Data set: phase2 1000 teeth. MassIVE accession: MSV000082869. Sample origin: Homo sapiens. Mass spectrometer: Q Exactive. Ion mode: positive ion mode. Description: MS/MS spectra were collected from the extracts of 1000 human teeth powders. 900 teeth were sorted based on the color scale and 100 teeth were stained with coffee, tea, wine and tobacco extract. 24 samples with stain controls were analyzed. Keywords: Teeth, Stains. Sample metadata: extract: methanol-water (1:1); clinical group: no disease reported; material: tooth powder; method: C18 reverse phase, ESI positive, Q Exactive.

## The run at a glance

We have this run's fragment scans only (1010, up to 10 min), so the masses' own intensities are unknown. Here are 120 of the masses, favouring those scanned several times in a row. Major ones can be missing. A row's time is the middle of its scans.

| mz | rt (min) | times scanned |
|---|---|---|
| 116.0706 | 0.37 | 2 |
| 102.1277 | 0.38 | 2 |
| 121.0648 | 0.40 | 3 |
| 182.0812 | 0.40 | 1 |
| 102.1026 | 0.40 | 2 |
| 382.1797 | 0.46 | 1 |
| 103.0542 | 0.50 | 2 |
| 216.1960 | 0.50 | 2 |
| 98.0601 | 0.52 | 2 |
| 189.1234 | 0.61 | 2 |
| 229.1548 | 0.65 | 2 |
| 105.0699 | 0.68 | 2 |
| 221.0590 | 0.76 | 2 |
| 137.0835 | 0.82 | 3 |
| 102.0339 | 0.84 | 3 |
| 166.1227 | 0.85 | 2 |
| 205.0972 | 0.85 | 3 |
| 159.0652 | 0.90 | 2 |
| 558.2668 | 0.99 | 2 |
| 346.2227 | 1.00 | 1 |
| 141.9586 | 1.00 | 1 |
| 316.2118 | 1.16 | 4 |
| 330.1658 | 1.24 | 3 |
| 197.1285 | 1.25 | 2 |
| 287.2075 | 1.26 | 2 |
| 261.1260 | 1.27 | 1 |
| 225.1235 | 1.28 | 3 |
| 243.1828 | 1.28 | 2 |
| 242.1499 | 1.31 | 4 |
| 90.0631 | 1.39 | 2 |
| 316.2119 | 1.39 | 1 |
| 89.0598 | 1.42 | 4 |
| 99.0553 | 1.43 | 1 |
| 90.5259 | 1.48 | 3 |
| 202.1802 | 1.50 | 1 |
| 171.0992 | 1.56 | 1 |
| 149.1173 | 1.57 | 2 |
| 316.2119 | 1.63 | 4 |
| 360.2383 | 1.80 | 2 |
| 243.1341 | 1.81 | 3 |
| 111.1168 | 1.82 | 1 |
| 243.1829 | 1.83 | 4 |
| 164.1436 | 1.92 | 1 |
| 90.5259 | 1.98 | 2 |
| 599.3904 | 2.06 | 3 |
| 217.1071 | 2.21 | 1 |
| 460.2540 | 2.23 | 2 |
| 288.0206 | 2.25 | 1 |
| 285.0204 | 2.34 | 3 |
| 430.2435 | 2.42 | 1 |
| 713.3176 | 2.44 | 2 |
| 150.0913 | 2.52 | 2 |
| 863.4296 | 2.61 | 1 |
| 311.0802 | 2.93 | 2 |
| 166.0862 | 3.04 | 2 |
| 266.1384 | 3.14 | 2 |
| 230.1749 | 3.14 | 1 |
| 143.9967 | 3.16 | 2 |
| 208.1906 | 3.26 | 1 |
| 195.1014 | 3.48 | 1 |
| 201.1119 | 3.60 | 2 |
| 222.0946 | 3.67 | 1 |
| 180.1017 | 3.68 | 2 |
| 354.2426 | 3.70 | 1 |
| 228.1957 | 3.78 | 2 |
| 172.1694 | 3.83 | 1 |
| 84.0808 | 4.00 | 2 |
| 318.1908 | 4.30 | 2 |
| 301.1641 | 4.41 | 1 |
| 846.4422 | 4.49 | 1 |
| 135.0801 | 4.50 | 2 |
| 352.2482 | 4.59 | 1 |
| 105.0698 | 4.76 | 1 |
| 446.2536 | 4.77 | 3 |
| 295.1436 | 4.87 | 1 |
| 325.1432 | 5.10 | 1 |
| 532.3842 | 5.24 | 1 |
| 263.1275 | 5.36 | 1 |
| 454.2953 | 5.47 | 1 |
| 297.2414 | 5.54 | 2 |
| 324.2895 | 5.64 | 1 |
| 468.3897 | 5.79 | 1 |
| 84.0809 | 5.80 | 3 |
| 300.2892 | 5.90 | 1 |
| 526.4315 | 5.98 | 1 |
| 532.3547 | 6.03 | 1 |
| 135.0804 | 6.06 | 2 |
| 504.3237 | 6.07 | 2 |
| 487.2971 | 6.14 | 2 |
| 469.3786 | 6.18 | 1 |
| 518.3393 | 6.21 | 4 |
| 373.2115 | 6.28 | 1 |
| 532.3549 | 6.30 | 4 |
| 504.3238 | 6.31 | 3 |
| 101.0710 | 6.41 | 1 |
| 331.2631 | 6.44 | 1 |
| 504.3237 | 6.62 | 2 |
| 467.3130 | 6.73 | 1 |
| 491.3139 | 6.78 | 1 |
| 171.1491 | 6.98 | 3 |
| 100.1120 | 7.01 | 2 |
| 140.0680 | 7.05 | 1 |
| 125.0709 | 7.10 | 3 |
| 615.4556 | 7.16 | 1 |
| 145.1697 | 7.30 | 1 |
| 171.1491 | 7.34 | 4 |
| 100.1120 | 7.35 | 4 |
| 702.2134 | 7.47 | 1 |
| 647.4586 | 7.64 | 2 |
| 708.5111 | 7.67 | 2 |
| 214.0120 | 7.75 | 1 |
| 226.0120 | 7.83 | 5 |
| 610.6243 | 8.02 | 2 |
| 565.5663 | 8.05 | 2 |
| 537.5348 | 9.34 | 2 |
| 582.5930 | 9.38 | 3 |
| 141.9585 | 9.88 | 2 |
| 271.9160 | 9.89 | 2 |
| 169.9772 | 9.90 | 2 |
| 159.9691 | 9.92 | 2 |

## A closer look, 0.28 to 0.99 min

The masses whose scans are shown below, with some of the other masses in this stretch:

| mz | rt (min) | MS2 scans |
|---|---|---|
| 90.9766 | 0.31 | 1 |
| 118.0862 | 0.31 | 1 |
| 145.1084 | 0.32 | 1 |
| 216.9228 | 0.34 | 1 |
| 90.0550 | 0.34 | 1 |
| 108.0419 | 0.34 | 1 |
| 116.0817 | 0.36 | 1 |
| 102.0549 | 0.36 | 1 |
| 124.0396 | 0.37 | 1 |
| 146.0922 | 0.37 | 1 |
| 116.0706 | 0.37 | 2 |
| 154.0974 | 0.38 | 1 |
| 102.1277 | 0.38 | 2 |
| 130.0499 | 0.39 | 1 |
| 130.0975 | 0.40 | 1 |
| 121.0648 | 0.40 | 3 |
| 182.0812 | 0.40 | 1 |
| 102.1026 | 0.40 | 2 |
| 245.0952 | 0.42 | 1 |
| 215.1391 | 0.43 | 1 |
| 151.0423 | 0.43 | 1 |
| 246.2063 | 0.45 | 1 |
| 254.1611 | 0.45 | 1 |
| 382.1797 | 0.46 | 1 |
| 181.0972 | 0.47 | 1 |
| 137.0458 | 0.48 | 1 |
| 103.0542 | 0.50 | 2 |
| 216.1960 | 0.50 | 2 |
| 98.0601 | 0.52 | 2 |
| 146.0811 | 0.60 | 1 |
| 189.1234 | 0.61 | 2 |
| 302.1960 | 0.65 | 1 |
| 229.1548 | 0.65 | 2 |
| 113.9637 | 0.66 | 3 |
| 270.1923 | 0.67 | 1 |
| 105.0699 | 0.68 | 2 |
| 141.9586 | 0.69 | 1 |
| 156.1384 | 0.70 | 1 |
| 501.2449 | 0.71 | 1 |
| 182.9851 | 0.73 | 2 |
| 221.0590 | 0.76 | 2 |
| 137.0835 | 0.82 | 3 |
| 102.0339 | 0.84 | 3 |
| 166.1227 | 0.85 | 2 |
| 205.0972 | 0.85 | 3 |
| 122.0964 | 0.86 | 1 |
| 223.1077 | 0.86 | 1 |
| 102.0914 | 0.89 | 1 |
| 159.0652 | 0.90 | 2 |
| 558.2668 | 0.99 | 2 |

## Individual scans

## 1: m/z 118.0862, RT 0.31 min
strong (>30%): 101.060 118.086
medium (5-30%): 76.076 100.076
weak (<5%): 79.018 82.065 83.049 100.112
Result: Composition C5H12NO2+; not identified further. Confidence 1.00.
Peak assignments: 76.076: C3H10NO+ (loss of C2H2O) | 82.065: C5H8N+ (loss of 2 H2O) | 83.049: C5H7O+ (loss of H2O + NH3) | 100.076: C5H10NO+ (loss of H2O) | 101.060: C5H9O2+ (loss of NH3) | 118.086: C5H12NO2+ precursor

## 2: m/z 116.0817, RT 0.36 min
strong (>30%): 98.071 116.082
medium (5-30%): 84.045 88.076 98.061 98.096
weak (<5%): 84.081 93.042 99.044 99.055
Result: Likely formula C4H9N3O ([M+H]+, ion C4H10N3O+). Confidence 0.93.
Peak assignments: 98.071: C4H8N3+ (loss of H2O) | 116.082: C4H10N3O+ precursor
Possible structures for C4H9N3O [M+H]+ (probability): 2-amino-1,4,5,6-tetrahydropyrimidin-6-ol, NC1=NCCC(O)N1: 9% | 2-amino-1-methyl-4,5-dihydroimidazol-4-ol, CN1CC(O)N=C1N: 3% | something else: 88%

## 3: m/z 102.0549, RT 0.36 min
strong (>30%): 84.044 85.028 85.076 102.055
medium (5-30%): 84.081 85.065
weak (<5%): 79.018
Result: Likely formula C4H7NO2 ([M+H]+, ion C4H8NO2+). Confidence 0.92.
Peak assignments: 84.044: C4H6NO+ (loss of H2O) | 85.028: C4H5O2+ (loss of NH3) | 102.055: C4H8NO2+ precursor
Possible structures (probability): 4-aminobut-2-enoic acid, NCC=CC(=O)O as [M+H]+: 8% | .gamma.-Amino-.beta.-hydroxybutyric acid, NCC(O)CC(=O)O as [M+H-H2O]+: 6% | 2-aminocyclopropane-1-carboxylic acid, NC1CC1C(=O)O as [M+H]+: 4% | something else: 82%

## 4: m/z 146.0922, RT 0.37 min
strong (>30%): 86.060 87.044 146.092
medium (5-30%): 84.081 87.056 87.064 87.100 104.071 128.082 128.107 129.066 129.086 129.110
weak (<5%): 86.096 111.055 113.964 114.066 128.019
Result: Likely formula C5H11N3O2 ([M+H]+, ion C5H12N3O2+). Confidence 0.98.
Peak assignments: 86.060: C4H8NO+ (loss of CH4N2O) | 87.044: C4H7O2+ (loss of CH5N3) | 87.056: C3H7N2O+ (loss of C2H5NO) | 104.071: C4H10NO2+ (loss of CH2N2) | 111.055: C5H7N2O+ (loss of H2O + NH3) | 114.066: C4H8N3O+ (loss of CH4O) | 128.082: C5H10N3O+ (loss of H2O) | 129.066: C5H9N2O2+ (loss of NH3) | 146.092: C5H12N3O2+ precursor
Possible structures for C5H11N3O2 [M+H]+ (probability): 4-guanidinobutanoic acid, NC(N)=NCCCC(=O)O: 49% | 4-(hydrazinylmethylideneamino)butanoic acid, NN=CNCCCC(=O)O: 8% | something else: 43%

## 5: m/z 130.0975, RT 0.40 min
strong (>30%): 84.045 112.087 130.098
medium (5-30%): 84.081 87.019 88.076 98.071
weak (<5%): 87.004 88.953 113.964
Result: Composition C5H12N3O+; not identified further. Confidence 1.00.
Peak assignments: 84.045: C4H6NO+ (loss of CH6N2) | 88.076: C4H10NO+ (loss of CH2N2) | 98.071: C4H8N3+ (loss of CH4O) | 112.087: C5H10N3+ (loss of H2O) | 130.098: C5H12N3O+ precursor
Possible structures for C5H11N3O [M+H]+ (probability): 2-hydroxypyrrolidine-1-carboximidamide, N=C(N)N1CCCC1O: 6% | 4-guanidinobutanal, N=C(N)NCCCC=O: 5% | something else: 89%

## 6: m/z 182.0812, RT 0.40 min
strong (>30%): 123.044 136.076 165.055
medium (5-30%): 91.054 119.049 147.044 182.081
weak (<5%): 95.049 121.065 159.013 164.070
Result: [M+H]+, C9H11NO3, c1cc(O)ccc1CC(N)C(=O)O, Tyrosine [level 2] Stereochemistry is not determined. Class: Organic acids and derivatives > Carboxylic acids and derivatives.
Peak assignments: 91.054: C7H7+ (loss of C2H5NO3) | 95.049: C6H7O+ (loss of C3H5NO2) | 119.049: C8H7O+ (loss of CH5NO2) | 121.065: C8H9O+ (loss of CH3NO2) | 123.044: C7H7O2+ (loss of C2H5NO) | 136.076: C8H10NO+ (loss of CH2O2) | 147.044: C9H7O2+ (loss of H2O + NH3) | 165.055: C9H9O3+ (loss of NH3) | 182.081: C9H12NO3+ precursor

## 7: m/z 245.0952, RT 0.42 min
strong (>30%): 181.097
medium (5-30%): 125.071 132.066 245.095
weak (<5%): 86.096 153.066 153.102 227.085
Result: Composition C10H17N2O3S+; not identified further. Confidence 1.00. Likely class: Carboxylic acids and derivatives.
Peak assignments: 125.071: C6H9N2O+ (loss of C4H8O2S) | 132.066: C5H10NO3+ (loss of C5H7NS) | 181.097: C9H13N2O2+ (loss of CH4OS) | 227.085: C10H15N2O2S+ (loss of H2O) | 245.095: C10H17N2O3S+ precursor

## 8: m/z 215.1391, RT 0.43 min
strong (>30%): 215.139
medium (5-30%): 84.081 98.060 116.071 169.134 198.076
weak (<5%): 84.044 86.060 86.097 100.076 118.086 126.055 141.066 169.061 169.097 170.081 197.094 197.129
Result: Likely formula C10H18N2O3 ([M+H]+, ion C10H19N2O3+). Confidence 0.96. Likely class: Carboxylic acids and derivatives.
Peak assignments: 84.044: C4H6NO+ (loss of C6H13NO2) | 84.081: C5H10N+ (loss of C5H9NO3) | 86.060: C4H8NO+ (loss of C6H11NO2) | 86.097: C5H12N+ (loss of C5H7NO3) | 98.060: C5H8NO+ (loss of C5H11NO2) | 100.076: C5H10NO+ (loss of C5H9NO2) | 116.071: C5H10NO2+ (loss of C5H9NO) | 118.086: C5H12NO2+ (loss of C5H7NO) | 126.055: C6H8NO2+ (loss of C4H11NO) | 141.066: C6H9N2O2+ (loss of C4H10O) | 169.097: C8H13N2O2+ (loss of C2H6O) | 169.134: C9H17N2O+ (loss of CH2O2) | 170.081: C8H12NO3+ (loss of C2H7N) | 197.129: C10H17N2O2+ (loss of H2O) | 215.139: C10H19N2O3+ precursor

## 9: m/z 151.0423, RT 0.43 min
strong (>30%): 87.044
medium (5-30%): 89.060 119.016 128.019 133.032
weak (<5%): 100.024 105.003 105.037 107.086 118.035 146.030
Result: Likely formula C5H10O3S ([M+H]+, ion C5H11O3S+). Confidence 0.80.
Peak assignments: 87.044: C4H7O2+ (loss of CH4OS) | 89.060: C4H9O2+ (loss of CH2OS) | 119.016: C4H7O2S+ (loss of CH4O) | 133.032: C5H9O2S+ (loss of H2O)

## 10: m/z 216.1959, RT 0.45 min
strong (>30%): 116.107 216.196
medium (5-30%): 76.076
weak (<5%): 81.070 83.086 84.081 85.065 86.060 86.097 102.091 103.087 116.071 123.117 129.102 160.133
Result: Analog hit: 4-Hydroxy-1-(2-hydroxyethyl)-2,2,6,6-tetramethylpiperidine | CC1(C)CC(O)CC(C)(C)N1CCO | [M+H]+ | delta +14.0157 | +CH2. Formula C12H25NO2, [M+H]+. The scaffold is a hypothesis.
Peak assignments: 76.076: C3H10NO+ (loss of C9H16O) | 81.070: C6H9+ | 83.086: C6H11+ (loss of C6H15NO2) | 84.081: C5H10N+ (loss of C7H16O2) | 85.065: C5H9O+ (loss of C7H17NO) | 102.091: C5H12NO+ (loss of C7H14O) | 116.107: C6H14NO+ (loss of C6H12O) | 123.117: C9H15+ | 216.196: C12H26NO2+ precursor

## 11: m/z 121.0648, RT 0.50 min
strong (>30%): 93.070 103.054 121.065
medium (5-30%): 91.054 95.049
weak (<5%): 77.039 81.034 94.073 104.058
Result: Composition C8H9O+; not identified further. Confidence 1.00.
Peak assignments: 91.054: C7H7+ (loss of CH2O) | 93.070: C7H9+ (loss of CO) | 95.049: C6H7O+ (loss of C2H2) | 103.054: C8H7+ (loss of H2O) | 121.065: C8H9O+ precursor

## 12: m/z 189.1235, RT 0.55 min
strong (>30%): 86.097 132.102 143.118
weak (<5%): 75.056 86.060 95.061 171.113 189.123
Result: Likely formula C8H16N2O3 ([M+H]+, ion C8H17N2O3+). Confidence 0.98. Likely class: Carboxylic acids and derivatives.
Peak assignments: 75.056: C2H7N2O+ (loss of C6H10O2) | 86.097: C5H12N+ (loss of C3H5NO3) | 132.102: C6H14NO2+ (loss of C2H3NO) | 143.118: C7H15N2O+ (loss of CH2O2) | 189.123: C8H17N2O3+ precursor
Possible structures for C8H16N2O3 [M+H]+ (probability): Gly-Ile, CCC(C)C(NC(=O)CN)C(=O)O: 16% | Gly-Leu, CC(C)CC(NC(=O)CN)C(=O)O: 12% | something else: 72%

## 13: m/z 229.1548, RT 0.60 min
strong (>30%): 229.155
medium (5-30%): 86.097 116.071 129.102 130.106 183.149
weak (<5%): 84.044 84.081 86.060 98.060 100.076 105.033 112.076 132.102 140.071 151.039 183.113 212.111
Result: Likely formula C11H20N2O3 ([M+H]+, ion C11H21N2O3+). Confidence 0.96. Likely class: Carboxylic acids and derivatives.
Peak assignments: 84.044: C4H6NO+ (loss of C7H15NO2) | 84.081: C5H10N+ (loss of C6H11NO3) | 86.060: C4H8NO+ (loss of C7H13NO2) | 86.097: C5H12N+ (loss of C6H9NO3) | 98.060: C5H8NO+ (loss of C6H13NO2) | 100.076: C5H10NO+ (loss of C6H11NO2) | 105.033: C7H5O+ | 112.076: C6H10NO+ (loss of C5H11NO2) | 116.071: C5H10NO2+ (loss of C6H11NO) | 129.102: C6H13N2O+ (loss of C5H8O2) | 132.102: C6H14NO2+ (loss of C5H7NO) | 140.071: C7H10NO2+ (loss of C4H11NO) | 183.113: C9H15N2O2+ (loss of C2H6O) | 183.149: C10H19N2O+ (loss of CH2O2) | 229.155: C11H21N2O3+ precursor
Possible structures for C11H20N2O3 [M+H]+ (probability): Leucylproline, CC(C)CC(N)C(=O)N1CCCC1C(=O)O: 5% | Pro-ile, CCC(C)C(NC(=O)C1CCCN1)C(=O)O: 4% | H-Ile-Pro-OH, CCC(C)C(N)C(=O)N1CCCC1C(=O)O: 4% | something else: 87%

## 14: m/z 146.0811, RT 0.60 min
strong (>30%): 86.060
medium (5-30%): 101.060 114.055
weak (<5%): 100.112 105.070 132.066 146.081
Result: Composition C6H12NO3+; not identified further. Confidence 1.00.
Peak assignments: 86.060: C4H8NO+ (loss of C2H4O2) | 101.060: C5H9O2+ (loss of CH3NO) | 114.055: C5H8NO2+ (loss of CH4O) | 146.081: C6H12NO3+ precursor

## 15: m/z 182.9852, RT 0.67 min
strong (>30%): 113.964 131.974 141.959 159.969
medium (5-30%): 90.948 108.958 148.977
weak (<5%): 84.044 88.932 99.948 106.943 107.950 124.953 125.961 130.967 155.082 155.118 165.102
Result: Likely iron adduct ion: FeC5H7N2O2+. Confidence 0.91.

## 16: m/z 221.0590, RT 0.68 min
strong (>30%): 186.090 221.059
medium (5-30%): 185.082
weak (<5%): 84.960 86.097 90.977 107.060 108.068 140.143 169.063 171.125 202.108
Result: Likely formula C10H9ClN4 ([M+H]+, ion C10H10ClN4+). Confidence 0.77.
Peak assignments: 185.082: C10H9N4+ (loss of HCl) | 186.090: C10H10N4+• | 221.059: C10H10ClN4+ precursor
Possible structures for C10H9ClN4 [M+H]+ (probability): 4-N-(6-chloropyridazin-3-yl)benzene-1,4-diamine, Nc1ccc(Nc2ccc(Cl)nn2)cc1: 22% | Nc1ccc(Nc2nccc(Cl)n2)cc1 (in silico): 3% | something else: 75%

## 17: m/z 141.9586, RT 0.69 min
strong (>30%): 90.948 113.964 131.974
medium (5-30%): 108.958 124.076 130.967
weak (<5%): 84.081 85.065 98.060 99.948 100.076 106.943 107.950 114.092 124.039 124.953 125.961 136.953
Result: Likely iron adduct ion: FeC3H4NO2+. Confidence 0.97.

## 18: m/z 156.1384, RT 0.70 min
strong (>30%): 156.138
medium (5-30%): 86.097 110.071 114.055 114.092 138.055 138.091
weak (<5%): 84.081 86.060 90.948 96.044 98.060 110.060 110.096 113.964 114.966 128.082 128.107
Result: Likely formula C9H17NO ([M+H]+, ion C9H18NO+).

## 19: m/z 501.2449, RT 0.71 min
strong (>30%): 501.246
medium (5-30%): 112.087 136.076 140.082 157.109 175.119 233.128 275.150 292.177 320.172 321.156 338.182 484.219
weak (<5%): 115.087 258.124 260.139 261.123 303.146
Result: [M+H]+ of C24H32N6O6; probably Arg-Tyr-Tyr, NC(N)=NCCCC(N)C(=O)NC(Cc1ccc(O)cc1)C(=O)NC(Cc1ccc(O)cc1)C(=O)O or a near isomer. Confidence 0.73. Likely class: Polypeptides.
Peak assignments: 112.087: C5H10N3+ | 115.087: C5H11N2O+ | 136.076: C8H10NO+ | 140.082: C6H10N3O+ | 157.109: C6H13N4O+ | 175.119: C6H15N4O2+ | 233.128: C13H17N2O2+ | 258.124: C14H16N3O2+ | 260.139: C14H18N3O2+ | 261.123: C14H17N2O3+ | 303.146: C15H19N4O3+ (loss of C9H14N2O3) | 320.172: C15H22N5O3+ (loss of C9H11NO3) | 321.156: C15H21N4O4+ (loss of C9H12N2O2) | 338.182: C15H24N5O4+ (loss of C9H9NO2) | 484.219: C24H30N5O6+ (loss of NH3) | 501.246: C24H33N6O6+ precursor

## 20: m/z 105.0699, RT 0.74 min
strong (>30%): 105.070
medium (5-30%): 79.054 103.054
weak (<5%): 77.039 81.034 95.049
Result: Composition C8H9+; not identified further.

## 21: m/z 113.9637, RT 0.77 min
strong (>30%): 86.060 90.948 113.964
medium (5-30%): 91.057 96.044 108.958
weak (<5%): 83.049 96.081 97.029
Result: No formula scored well. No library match.

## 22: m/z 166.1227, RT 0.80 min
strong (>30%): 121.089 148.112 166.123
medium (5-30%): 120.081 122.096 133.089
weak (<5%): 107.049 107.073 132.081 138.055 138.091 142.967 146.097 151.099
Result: Composition C10H16NO+; not identified further. Confidence 1.00.
Peak assignments: 107.049: C7H7O+ (loss of C3H9N) | 120.081: C8H10N+ (loss of C2H6O) | 121.089: C8H11N+• | 122.096: C8H12N+ (loss of C2H4O) | 148.112: C10H14N+ (loss of H2O) | 166.123: C10H16NO+ precursor

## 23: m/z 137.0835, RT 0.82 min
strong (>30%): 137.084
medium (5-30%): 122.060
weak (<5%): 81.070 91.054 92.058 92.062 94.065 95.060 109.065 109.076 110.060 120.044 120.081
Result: Small ions: 122.060 C7H8NO+, 120.081 C8H10N+, 109.076 C6H9N2+, 94.065 C6H8N+. No formula scored well. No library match.

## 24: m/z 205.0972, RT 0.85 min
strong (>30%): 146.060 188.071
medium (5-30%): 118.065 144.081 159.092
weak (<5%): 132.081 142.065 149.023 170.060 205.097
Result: Tryptophan, C11H12N2O2, [M+H]+, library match (level 2). SMILES c1ccc2[nH]cc(CC(N)C(=O)O)c2c1 Could also be O=C(O)CNCc1c[nH]c2ccccc12. Belongs to Organoheterocyclic compounds / Indoles and derivatives.
Peak assignments: 118.065: C8H8N+ (loss of C3H5NO2) | 132.081: C9H10N+ (loss of C2H3NO2) | 142.065: C10H8N+ (loss of CH5NO2) | 144.081: C10H10N+ (loss of CH3NO2) | 146.060: C9H8NO+ (loss of C2H5NO) | 159.092: C10H11N2+ (loss of CH2O2) | 170.060: C11H8NO+ (loss of H2O + NH3) | 188.071: C11H10NO2+ (loss of NH3) | 205.097: C11H13N2O2+ precursor

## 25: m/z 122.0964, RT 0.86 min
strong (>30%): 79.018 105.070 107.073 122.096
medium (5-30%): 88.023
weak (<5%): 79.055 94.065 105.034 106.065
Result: Likely formula C8H11N ([M+H]+, ion C8H12N+). Confidence 0.93. Likely class: Benzene and substituted derivatives.
Peak assignments: 105.070: C8H9+ (loss of NH3) | 107.073: C7H9N+• | 122.096: C8H12N+ precursor
Possible structures for C8H11N [M+H]+ (probability): 2,6-Xylidine, Cc1cccc(C)c1N: 23% | 2,5-Xylidine, Cc1ccc(C)c(N)c1: 6% | 3,5-Xylidine, Cc1cc(C)cc(N)c1: 5% | 2,3-Xylidine, Cc1cccc(N)c1C: 4% | 2,4-Dimethylaniline, Cc1ccc(N)c(C)c1: 4% | something else: 58%

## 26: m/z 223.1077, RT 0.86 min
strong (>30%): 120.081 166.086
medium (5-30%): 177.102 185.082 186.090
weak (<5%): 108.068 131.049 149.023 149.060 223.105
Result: Level 2: Glycyl-L-phenylalanine | C11H14N2O3 | [M+H]+ | NCC(=O)NC(Cc1ccccc1)C(=O)O. (Carboxylic acids and derivatives).
Peak assignments: 120.081: C8H10N+ phenylalanine immonium | 131.049: C9H7O+ (loss of C2H8N2O2) | 149.060: C9H9O2+ (*C(Cc1ccccc1)C(=O)O) | 166.086: C9H12NO2+ (*NC(Cc1ccccc1)C(=O)O) | 177.102: C10H13N2O+ (loss of CH2O2) | 223.105: C11H15N2O3+ precursor

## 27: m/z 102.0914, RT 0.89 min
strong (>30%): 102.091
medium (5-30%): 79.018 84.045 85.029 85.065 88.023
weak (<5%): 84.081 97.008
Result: Composition C5H12NO+; not identified further.

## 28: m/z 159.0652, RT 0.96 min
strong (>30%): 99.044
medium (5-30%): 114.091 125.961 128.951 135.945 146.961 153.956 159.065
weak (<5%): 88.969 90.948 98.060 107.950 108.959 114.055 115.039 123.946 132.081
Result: Tentative composition C7H11O4+. Confidence 0.53.
Peak assignments: 99.044: C5H7O2+ (loss of C2H4O2) | 159.065: C7H11O4+ precursor

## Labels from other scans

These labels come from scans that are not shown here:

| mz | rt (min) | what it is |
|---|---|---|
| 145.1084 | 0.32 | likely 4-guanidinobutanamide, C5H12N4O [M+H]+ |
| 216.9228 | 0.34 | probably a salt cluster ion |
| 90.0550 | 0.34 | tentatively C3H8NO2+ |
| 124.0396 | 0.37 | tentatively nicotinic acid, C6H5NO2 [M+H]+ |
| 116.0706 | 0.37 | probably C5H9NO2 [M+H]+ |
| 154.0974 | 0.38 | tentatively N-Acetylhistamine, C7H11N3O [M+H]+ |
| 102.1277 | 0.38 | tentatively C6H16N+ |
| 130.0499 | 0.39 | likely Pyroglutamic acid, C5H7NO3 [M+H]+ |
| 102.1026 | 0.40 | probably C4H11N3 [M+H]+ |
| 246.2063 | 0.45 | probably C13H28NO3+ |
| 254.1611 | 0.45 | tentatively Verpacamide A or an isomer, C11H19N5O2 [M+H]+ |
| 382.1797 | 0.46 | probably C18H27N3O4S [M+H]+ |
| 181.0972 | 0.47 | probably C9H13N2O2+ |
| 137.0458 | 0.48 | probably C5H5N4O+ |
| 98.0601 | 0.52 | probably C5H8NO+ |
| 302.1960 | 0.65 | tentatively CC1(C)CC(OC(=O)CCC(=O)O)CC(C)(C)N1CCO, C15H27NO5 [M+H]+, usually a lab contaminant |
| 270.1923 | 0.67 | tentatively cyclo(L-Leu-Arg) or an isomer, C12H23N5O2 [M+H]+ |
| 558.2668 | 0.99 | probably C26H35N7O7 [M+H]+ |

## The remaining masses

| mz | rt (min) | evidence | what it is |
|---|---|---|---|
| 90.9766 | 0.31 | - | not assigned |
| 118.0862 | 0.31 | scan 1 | C5H12NO2+ |
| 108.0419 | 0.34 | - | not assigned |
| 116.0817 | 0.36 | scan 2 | probably C4H9N3O [M+H]+ |
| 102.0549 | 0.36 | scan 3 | probably C4H7NO2 [M+H]+ |
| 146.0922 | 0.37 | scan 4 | probably C5H11N3O2 [M+H]+ |
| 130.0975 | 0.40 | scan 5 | C5H12N3O+ |
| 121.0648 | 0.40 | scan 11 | C8H9O+ |
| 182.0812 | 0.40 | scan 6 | putatively Tyrosine, C9H11NO3 [M+H]+ |
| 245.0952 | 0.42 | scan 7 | C10H17N2O3S+ |
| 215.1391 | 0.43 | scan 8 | probably C10H18N2O3 [M+H]+ |
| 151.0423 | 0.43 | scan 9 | probably C5H10O3S [M+H]+ |
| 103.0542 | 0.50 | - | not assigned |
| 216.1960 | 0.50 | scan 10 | probably C12H25NO2 [M+H]+ |
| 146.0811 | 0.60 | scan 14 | C6H12NO3+ |
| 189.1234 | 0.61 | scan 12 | probably C8H16N2O3 [M+H]+ |
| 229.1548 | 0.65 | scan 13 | probably C11H20N2O3 [M+H]+ |
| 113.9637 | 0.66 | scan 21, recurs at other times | not assigned (perhaps background, or a peak's tail) |
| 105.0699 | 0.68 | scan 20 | probably C8H9+ |
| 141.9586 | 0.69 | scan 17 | probably an iron adduct ion |
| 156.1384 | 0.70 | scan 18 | probably C9H17NO [M+H]+ |
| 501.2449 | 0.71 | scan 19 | likely Arg-Tyr-Tyr or an isomer, C24H32N6O6 [M+H]+ |
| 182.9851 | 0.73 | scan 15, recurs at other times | probably an iron adduct ion (perhaps background, or a peak's tail) |
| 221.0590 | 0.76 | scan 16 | probably C10H9ClN4 [M+H]+ |
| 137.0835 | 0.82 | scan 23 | not assigned |
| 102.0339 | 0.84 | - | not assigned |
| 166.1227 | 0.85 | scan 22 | C10H16NO+ |
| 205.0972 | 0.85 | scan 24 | putatively Tryptophan or an isomer, C11H12N2O2 [M+H]+ |
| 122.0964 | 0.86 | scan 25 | probably C8H11N [M+H]+ |
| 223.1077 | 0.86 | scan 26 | putatively Glycyl-L-phenylalanine, C11H14N2O3 [M+H]+ |
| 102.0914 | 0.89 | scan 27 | probably C5H12NO+ |
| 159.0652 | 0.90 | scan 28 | tentatively C7H11O4+ |